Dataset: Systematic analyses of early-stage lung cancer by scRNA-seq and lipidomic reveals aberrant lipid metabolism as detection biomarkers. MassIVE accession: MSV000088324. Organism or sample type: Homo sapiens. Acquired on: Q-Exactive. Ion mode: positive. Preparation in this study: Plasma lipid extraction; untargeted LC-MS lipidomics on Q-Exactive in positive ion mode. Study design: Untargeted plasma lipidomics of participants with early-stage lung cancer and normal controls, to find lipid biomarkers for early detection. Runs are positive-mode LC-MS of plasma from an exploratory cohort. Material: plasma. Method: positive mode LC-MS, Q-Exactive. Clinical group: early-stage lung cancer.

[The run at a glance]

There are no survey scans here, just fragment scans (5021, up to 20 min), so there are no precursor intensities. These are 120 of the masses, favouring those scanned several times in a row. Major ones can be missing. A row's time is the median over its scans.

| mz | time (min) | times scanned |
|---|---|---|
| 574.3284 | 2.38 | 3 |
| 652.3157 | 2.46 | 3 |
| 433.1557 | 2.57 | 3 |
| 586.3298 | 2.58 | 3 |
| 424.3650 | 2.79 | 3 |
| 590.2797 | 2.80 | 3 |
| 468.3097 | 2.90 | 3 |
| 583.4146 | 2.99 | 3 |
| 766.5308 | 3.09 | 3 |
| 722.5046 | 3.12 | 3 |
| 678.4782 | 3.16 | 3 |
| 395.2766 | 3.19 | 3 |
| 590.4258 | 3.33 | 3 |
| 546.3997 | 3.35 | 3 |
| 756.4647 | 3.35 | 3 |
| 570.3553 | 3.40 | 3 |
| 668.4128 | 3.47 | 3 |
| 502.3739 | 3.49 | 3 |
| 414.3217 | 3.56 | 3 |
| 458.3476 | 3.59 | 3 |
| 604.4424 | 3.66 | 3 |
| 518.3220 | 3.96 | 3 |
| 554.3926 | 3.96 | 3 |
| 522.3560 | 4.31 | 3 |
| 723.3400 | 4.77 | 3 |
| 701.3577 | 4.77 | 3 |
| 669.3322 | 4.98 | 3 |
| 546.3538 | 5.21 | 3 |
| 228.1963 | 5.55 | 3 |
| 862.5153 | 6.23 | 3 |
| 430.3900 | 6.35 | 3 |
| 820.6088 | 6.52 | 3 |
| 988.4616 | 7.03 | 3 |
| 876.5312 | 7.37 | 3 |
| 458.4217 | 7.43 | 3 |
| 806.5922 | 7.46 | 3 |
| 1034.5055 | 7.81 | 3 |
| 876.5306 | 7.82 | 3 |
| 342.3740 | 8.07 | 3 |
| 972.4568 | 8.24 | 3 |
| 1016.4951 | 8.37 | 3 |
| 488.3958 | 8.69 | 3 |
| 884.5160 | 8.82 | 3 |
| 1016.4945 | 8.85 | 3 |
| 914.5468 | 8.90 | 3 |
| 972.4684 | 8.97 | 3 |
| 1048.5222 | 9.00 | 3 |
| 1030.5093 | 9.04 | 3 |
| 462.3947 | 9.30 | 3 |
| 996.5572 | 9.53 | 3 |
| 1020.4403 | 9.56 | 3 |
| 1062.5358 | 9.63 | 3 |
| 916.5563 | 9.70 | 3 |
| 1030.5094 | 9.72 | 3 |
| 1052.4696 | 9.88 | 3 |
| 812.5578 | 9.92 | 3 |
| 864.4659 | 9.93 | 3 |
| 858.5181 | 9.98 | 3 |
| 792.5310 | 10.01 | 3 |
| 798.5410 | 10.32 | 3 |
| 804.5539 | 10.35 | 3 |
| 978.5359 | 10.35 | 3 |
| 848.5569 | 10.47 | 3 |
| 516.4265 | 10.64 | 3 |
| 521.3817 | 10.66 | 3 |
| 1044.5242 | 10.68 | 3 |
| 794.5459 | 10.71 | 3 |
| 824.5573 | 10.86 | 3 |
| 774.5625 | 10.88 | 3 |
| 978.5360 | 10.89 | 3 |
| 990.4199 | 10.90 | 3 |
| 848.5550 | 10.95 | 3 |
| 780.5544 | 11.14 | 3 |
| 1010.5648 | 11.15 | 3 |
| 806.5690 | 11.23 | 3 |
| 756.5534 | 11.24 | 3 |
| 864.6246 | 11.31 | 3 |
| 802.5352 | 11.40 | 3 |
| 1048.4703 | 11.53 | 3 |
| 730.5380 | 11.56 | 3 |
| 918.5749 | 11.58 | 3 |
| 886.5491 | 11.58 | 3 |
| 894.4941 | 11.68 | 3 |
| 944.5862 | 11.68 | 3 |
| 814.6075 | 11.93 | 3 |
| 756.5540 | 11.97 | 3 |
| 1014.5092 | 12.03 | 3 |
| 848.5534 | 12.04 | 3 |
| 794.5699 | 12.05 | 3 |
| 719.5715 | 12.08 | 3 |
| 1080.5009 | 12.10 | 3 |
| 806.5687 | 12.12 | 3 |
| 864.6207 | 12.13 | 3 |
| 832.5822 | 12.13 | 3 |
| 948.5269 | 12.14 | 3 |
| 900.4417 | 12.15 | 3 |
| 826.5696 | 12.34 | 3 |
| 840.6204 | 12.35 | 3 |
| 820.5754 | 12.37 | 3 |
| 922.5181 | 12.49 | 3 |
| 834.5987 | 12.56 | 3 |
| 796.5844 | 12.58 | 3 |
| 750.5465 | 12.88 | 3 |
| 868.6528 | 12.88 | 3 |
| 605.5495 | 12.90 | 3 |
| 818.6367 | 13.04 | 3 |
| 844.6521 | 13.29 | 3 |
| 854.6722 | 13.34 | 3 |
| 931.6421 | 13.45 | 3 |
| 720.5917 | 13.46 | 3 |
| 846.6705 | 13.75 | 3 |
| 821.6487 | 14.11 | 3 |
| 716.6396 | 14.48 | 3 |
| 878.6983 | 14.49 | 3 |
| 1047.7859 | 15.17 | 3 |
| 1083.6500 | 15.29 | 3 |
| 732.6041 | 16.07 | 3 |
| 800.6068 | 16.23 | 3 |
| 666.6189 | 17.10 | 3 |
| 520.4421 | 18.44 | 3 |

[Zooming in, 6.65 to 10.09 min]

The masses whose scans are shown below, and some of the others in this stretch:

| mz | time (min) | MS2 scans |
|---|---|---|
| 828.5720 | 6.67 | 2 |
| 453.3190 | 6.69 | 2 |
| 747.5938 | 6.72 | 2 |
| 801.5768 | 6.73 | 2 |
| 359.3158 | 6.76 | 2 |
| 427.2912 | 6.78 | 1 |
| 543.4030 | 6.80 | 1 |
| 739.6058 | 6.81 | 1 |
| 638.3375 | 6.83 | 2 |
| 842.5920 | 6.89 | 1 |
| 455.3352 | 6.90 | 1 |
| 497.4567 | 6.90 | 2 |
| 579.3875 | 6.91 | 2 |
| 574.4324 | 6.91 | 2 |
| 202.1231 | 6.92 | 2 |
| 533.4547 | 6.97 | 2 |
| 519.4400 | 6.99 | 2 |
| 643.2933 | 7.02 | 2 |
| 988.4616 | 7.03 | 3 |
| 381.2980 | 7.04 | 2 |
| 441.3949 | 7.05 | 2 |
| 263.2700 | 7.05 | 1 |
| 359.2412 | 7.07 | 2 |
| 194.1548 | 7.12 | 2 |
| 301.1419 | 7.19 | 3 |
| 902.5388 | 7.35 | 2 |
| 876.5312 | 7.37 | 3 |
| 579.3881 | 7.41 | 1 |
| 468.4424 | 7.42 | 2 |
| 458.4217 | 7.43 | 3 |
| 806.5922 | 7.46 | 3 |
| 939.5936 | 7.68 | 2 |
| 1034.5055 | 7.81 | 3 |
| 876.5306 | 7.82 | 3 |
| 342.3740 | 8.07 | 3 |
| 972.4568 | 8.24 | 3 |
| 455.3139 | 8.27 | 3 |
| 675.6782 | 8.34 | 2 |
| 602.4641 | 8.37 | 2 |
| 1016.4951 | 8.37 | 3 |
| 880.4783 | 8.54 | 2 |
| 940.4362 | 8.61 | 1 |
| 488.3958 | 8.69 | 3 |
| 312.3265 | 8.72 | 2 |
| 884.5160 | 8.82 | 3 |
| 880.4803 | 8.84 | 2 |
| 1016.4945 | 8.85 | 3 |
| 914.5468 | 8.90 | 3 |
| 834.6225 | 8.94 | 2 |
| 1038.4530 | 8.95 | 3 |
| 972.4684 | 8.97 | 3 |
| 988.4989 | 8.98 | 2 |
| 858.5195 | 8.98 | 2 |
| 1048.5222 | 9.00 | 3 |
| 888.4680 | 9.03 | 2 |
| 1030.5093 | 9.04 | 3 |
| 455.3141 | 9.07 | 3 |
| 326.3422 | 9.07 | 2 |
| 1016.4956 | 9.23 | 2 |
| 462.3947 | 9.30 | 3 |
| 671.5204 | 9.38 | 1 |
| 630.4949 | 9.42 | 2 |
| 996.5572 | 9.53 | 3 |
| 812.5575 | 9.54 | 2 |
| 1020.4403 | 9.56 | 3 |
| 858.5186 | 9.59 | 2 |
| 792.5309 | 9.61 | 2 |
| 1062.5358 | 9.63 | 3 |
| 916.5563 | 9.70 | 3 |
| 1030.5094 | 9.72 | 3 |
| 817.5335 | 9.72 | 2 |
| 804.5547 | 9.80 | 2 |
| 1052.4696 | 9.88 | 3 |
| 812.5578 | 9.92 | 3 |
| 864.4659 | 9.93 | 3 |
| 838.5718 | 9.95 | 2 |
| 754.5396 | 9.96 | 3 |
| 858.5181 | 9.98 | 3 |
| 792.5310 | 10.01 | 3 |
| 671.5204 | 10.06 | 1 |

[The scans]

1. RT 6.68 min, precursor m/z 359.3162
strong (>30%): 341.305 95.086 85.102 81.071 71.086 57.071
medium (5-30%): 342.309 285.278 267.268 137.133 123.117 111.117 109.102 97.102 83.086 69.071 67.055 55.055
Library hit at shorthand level: MG 18:0 | C21H42O4 | [M+H]+.
Peak assignments:
- 341.305 C21H41O3+ (H2O lost)
- 285.278 C18H37O2+ (C3H6O2 lost)
- 267.268 C18H35O+ (C3H8O3 lost)
- 137.133 C10H17+
- 123.117 C9H15+
- 111.117 C8H15+
- 109.102 C8H13+
- 97.102 C7H13+
- 95.086 C7H11+
- 85.102 C6H13+
- 83.086 C6H11+
- 81.071 C6H9+
- 71.086 C5H11+
- 69.071 C5H9+
- 67.055 C5H7+
- 57.071 C4H9+
- 55.055 C4H7+

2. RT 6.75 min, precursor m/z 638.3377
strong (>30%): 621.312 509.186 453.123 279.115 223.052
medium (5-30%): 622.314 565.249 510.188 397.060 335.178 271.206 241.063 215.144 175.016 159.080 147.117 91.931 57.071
[M+NH4]+ of C33H50O7P2; best candidate, uncertain: CC(C)(C)c1ccc(OP2OCC3(CO2)COP(=O)(Oc2ccc(C(C)(C)C)cc2C(C)(C)C)OC3)c(C(C)(C)C)c1.
Ranked candidates for C33H50O7P2 [M+NH4]+:
- CC(C)(C)c1ccc(OP2OCC3(CO2)COP(=O)(Oc2ccc(C(C)(C)C)cc2C(C)(C)C)OC3)c(C(C)(C)C)c1 (55%)
- not listed (45%)
Peak assignments:
- 621.312 C33H51O7P2+ (NH3 lost)
- 565.249 C29H43O7P2+ (C4H11N lost)
- 509.186 C25H35O7P2+
- 453.123 C21H27O7P2+
- 397.060 C17H19O7P2+
- 271.206 C19H27O+
- 241.063 C11H14O4P+
- 215.144 C15H19O+
- 175.016 C6H8O4P+
- 159.080 C11H11O+
- 147.117 C11H15+
- 57.071 C4H9+

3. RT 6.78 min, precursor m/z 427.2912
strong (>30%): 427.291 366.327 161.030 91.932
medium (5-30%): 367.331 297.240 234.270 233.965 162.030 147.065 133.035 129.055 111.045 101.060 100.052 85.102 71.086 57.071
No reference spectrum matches. No confident formula. By mass alone: 85.102 C6H13+, 71.086 C5H11+, 57.071 C4H9+.

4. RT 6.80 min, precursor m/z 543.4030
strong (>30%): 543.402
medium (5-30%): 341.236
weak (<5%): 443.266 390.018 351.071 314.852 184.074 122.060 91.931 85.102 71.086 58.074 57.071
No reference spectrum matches. No confident formula. By mass alone: 85.102 C6H13+, 71.086 C5H11+, 57.071 C4H9+.

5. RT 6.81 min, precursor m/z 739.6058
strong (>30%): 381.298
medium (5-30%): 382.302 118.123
Comes out with scan 1, and the two masses fit one molecule, C21H42O4, as [M+H]+ there and [2M+Na]+ here. So this ion is probably C42H84NaO8+.
Peak assignments:
- 381.298 C21H42NaO4+

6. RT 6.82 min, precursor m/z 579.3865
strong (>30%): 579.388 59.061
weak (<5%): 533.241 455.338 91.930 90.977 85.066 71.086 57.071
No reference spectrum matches. Tentative formulas, best first: C28H55N2O10+, score 0.59. Assuming C28H55N2O10+: assigned product ions: 71.086 C5H11+, 59.061 C2H7N2+, 57.071 C4H9+.

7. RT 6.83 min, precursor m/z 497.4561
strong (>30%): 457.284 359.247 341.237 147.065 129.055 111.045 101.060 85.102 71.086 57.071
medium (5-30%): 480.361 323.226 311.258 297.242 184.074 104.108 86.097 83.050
Best ion formula, uncertain: C31H61O4+.
Peak assignments:
- 311.258 C19H35O3+
- 297.242 C18H33O3+
- 147.065 C6H11O4+
- 129.055 C6H9O3+
- 111.045 C6H7O2+
- 101.060 C5H9O2+
- 85.102 C6H13+
- 83.050 C5H7O+
- 71.086 C5H11+
- 57.071 C4H9+

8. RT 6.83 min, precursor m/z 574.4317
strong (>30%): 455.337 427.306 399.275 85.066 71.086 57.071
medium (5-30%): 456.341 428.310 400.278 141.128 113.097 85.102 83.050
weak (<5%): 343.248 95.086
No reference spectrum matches. No confident formula. By mass alone: 85.102 C6H13+, 71.086 C5H11+, 57.071 C4H9+.

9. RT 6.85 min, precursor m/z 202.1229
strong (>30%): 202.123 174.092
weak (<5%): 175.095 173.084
[M+H]+ of C13H15NO; best candidate, uncertain: 6-ethoxy-2,4-dimethylquinoline, CCOc1ccc2nc(C)cc(C)c2c1.
Ranked candidates for C13H15NO [M+H]+:
- 6-ethoxy-2,4-dimethylquinoline, CCOc1ccc2nc(C)cc(C)c2c1 (66%)
- not listed (34%)
Peak assignments:
- 202.123 C13H16NO+ (precursor)
- 174.092 C11H12NO+ (C2H4 lost)

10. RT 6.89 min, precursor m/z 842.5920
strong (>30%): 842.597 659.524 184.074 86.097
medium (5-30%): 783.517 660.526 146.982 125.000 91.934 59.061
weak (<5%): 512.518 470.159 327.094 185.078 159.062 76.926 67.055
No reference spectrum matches. No confident formula. By mass alone: 86.097 C5H12N+, 59.061 C2H7N2+.

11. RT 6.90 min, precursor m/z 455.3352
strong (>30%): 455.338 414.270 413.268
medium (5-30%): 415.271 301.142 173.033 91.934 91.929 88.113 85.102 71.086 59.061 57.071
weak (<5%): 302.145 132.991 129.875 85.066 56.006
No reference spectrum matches. No confident formula. By mass alone: 88.113 C5H14N+, 85.102 C6H13+, 71.086 C5H11+, 59.061 C2H7N2+, 57.071 C4H9+.

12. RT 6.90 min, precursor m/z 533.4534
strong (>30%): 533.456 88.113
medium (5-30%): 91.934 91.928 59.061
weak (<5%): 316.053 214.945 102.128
Composition C32H62NaO4+; not identified further. This ion alone may not settle the call. Much of the strong signal is not assigned to this ion.

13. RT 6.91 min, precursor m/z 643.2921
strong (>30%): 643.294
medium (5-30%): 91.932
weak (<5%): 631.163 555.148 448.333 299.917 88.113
Composition C33H50NaO7P2+; not identified further. This ion alone may not settle the call.

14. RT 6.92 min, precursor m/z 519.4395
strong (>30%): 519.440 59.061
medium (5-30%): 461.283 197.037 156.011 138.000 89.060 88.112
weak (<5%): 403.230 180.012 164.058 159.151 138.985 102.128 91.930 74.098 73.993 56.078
Composition C31H60NaO4+; not identified further. This ion alone may not settle the call.

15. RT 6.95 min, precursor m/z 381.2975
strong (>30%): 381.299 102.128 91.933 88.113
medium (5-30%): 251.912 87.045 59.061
Composition C21H42NaO4+; not identified further. This ion alone may not settle the call. Much of the strong signal is not assigned to this ion.

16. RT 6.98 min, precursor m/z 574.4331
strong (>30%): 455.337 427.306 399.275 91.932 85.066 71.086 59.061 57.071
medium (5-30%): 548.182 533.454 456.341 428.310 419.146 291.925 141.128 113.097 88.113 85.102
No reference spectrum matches. No confident formula. By mass alone: 88.113 C5H14N+, 85.102 C6H13+, 71.086 C5H11+, 59.061 C2H7N2+, 57.071 C4H9+.

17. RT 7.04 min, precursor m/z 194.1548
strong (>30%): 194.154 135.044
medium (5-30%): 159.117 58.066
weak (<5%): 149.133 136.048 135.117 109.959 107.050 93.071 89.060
Likely formula C12H19NO ([M+H]+, ion C12H20NO+).

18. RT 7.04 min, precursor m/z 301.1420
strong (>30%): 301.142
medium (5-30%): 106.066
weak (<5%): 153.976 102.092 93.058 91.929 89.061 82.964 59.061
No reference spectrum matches. No confident formula. By mass alone: 106.066 C7H8N+, 89.061 C4H9O2+, 59.061 C2H7N2+.

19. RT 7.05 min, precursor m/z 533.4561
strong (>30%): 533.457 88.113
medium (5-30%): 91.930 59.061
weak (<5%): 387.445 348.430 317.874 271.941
Composition C32H62NaO4+; not identified further. This ion alone may not settle the call. Much of the strong signal is not assigned to this ion.

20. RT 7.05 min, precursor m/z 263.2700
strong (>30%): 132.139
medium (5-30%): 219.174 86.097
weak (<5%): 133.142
Best ion formula, uncertain: C14H35N2O2+.
Peak assignments:
- 132.139 C7H18NO+
- 86.097 C5H12N+

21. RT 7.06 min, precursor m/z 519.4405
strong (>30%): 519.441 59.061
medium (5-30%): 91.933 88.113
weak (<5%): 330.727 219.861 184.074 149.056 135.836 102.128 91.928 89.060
Best ion formula, uncertain: C31H60NaO4+. This ion alone may not settle the call. Much of the strong signal is not assigned to this ion.

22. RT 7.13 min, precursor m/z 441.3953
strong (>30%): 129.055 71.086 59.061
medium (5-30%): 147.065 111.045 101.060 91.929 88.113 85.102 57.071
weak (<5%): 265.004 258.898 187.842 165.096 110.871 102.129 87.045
Likely formula C27H52O4 ([M+H]+, ion C27H53O4+).
Ranked candidates for C27H52O4 [M+H]+:
- CCCCCCCCCCCCCOC(=O)CCCCC(=O)OCCCCCCCC (in silico) (14%)
- not listed (86%)
Peak assignments:
- 147.065 C6H11O4+
- 129.055 C6H9O3+
- 111.045 C6H7O2+
- 101.060 C5H9O2+
- 85.102 C6H13+
- 71.086 C5H11+
- 57.071 C4H9+

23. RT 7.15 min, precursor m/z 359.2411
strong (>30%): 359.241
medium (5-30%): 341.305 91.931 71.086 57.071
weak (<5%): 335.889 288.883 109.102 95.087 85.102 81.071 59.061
Composition C17H36NaO6+; not identified further. This ion alone may not settle the call.

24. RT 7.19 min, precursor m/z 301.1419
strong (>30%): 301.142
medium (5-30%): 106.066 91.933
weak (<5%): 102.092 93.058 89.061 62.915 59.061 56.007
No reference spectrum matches. No confident formula. By mass alone: 106.066 C7H8N+, 89.061 C4H9O2+, 59.061 C2H7N2+.

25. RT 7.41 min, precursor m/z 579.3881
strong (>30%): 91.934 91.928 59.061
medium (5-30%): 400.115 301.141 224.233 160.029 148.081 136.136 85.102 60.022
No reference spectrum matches. No confident formula. By mass alone: 85.102 C6H13+, 59.061 C2H7N2+.

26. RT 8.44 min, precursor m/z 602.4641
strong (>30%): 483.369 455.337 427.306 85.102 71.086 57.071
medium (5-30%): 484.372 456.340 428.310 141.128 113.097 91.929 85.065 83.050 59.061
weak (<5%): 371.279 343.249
Likely formula C33H60O8 ([M+NH4]+, ion C33H64NO8+).
Ranked candidates for C33H60O8 [M+NH4]+:
- CCCCCCCCC(=O)OCC(COC(=O)CCCC)(COC(=O)CCCCCC)COC(=O)CCCCCC (in silico) (10%)
- CCCCCCCCC(=O)OCC(COC(=O)CCCC)(COC(=O)CCCC)COC(=O)CCCCCCCC (3%)
- CCCCCCC(=O)OCC(COC(=O)CCCCCC)(COC(=O)CCCCCC)COC(=O)CCCCCC (3%)
- not listed (84%)
Peak assignments:
- 483.369 C28H51O6+
- 455.337 C26H47O6+
- 427.306 C24H43O6+
- 141.128 C9H17O+
- 113.097 C7H13O+
- 85.102 C6H13+
- 85.065 C5H9O+
- 83.050 C5H7O+
- 71.086 C5H11+
- 57.071 C4H9+

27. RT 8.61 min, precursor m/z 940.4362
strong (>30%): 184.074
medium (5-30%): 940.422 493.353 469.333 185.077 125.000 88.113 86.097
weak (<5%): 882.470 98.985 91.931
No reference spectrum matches. No confident formula. By mass alone: 88.113 C5H14N+, 86.097 C5H12N+.

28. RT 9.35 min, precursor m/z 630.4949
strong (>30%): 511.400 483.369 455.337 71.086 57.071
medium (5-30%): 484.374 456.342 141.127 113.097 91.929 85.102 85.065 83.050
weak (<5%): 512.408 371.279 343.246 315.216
Likely formula C35H64O8 ([M+NH4]+, ion C35H68NO8+).
Ranked candidates for C35H64O8 [M+NH4]+:
- CCCCCCCCC(=O)OCC(COC(=O)CCCC)(COC(=O)CCCCCC)COC(=O)CCCCCCCC (in silico) (17%)
- not listed (83%)
Peak assignments:
- 511.400 C30H55O6+
- 483.369 C28H51O6+
- 455.337 C26H47O6+
- 141.127 C9H17O+
- 113.097 C7H13O+
- 85.102 C6H13+
- 85.065 C5H9O+
- 83.050 C5H7O+
- 71.086 C5H11+
- 57.071 C4H9+

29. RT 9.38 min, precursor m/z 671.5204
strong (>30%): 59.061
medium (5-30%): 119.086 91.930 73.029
Composition C37H71N2O8+; not identified further. This ion alone may not settle the call.
Peak assignments:
- 119.086 C9H11+
- 73.029 C3H5O2+
- 59.061 C2H7N2+

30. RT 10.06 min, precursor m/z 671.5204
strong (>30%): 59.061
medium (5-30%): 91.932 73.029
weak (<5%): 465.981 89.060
Composition C37H71N2O8+; not identified further. This ion alone may not settle the call.
Peak assignments:
- 73.029 C3H5O2+
- 59.061 C2H7N2+

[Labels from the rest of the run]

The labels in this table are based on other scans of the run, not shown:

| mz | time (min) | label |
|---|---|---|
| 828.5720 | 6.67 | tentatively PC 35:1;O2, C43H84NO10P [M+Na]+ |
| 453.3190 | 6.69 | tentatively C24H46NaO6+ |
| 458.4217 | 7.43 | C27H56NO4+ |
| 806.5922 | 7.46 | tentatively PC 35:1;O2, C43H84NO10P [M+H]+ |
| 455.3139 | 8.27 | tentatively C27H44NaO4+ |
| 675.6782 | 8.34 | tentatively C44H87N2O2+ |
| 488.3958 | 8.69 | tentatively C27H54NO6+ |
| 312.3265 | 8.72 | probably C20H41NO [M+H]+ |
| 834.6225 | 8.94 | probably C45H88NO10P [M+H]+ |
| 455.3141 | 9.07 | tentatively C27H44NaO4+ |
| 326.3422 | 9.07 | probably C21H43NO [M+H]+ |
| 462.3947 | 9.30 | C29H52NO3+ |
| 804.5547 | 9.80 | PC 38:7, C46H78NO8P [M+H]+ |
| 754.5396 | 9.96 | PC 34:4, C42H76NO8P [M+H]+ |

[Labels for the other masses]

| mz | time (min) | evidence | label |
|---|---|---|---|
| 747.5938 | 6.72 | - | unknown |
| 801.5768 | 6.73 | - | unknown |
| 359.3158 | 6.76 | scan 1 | putatively MG 18:0, C21H42O4 [M+H]+ |
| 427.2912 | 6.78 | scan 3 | unknown |
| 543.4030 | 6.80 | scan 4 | unknown |
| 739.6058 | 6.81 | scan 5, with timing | probably [2M+Na]+ of the molecule that gives 359.3158 (putatively MG 18:0) |
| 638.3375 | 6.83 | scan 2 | tentatively CC(C)(C)c1ccc(OP2OCC3(CO2)COP(=O)(Oc2ccc(C(C)(C)C)cc2C(C)(C)C)OC3)c(C(C)(C)C)c1, C33H50O7P2 [M+NH4]+, usually a lab contaminant |
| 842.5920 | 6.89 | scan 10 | unknown |
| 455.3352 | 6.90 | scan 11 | unknown |
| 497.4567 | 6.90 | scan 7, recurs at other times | tentatively C31H61O4+ (perhaps background, or a peak's tail) |
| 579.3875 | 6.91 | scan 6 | unknown |
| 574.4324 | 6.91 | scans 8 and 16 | unknown |
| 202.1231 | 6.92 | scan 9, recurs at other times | tentatively 6-ethoxy-2,4-dimethylquinoline, C13H15NO [M+H]+ (perhaps background, or a peak's tail) |
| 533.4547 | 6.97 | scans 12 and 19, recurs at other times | probably C32H62NaO4+ (the spectrum may be mixed) (perhaps background, or a peak's tail) |
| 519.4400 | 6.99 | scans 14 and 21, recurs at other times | probably C31H60NaO4+ (perhaps background, or a peak's tail) |
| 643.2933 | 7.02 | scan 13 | probably C33H50NaO7P2+ |
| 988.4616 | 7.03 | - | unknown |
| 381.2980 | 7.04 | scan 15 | probably C21H42NaO4+ (the spectrum may be mixed) |
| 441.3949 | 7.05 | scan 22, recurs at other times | probably C27H52O4 [M+H]+ (perhaps background, or a peak's tail) |
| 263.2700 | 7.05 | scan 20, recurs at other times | tentatively C14H35N2O2+ (perhaps background, or a peak's tail) |
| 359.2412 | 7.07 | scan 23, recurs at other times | probably C17H36NaO6+ (perhaps background, or a peak's tail) |
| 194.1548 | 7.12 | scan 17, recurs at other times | probably C12H19NO [M+H]+ (perhaps background, or a peak's tail) |
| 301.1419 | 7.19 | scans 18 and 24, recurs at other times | unknown (perhaps background, or a peak's tail) |
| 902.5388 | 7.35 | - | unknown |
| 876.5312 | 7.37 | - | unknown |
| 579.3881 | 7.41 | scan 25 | unknown |
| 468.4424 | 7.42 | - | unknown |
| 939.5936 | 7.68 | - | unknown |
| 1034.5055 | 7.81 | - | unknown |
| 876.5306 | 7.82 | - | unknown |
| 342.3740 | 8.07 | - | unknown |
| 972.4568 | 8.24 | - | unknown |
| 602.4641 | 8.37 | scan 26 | probably C33H60O8 [M+NH4]+ |
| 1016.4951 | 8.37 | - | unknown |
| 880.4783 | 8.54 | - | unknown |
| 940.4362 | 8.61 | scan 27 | unknown |
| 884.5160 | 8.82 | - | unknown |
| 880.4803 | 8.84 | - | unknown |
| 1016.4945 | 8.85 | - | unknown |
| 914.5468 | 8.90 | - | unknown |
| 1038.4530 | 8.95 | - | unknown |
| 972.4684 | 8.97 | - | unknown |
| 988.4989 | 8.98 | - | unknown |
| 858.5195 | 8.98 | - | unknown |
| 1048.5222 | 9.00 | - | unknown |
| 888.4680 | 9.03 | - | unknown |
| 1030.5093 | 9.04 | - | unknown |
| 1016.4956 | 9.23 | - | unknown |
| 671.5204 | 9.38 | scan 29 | probably C37H71N2O8+ |
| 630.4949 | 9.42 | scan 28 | probably C35H64O8 [M+NH4]+ |
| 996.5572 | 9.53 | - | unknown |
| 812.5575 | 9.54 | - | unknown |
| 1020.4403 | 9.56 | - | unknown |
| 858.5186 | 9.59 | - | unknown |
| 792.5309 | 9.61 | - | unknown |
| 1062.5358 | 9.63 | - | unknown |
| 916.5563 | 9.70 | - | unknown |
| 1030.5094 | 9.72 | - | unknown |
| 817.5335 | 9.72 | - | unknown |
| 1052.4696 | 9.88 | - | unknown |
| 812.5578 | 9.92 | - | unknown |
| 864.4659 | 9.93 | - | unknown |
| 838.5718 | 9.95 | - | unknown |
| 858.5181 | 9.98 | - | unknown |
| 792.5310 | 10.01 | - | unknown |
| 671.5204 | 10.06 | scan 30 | probably C37H71N2O8+ |

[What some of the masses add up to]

- At 6.76 min, 2 masses probably come from one molecule, putatively MG 18:0 (C21H42O4): 359.3158 [M+H]+ and 739.6058 [2M+Na]+.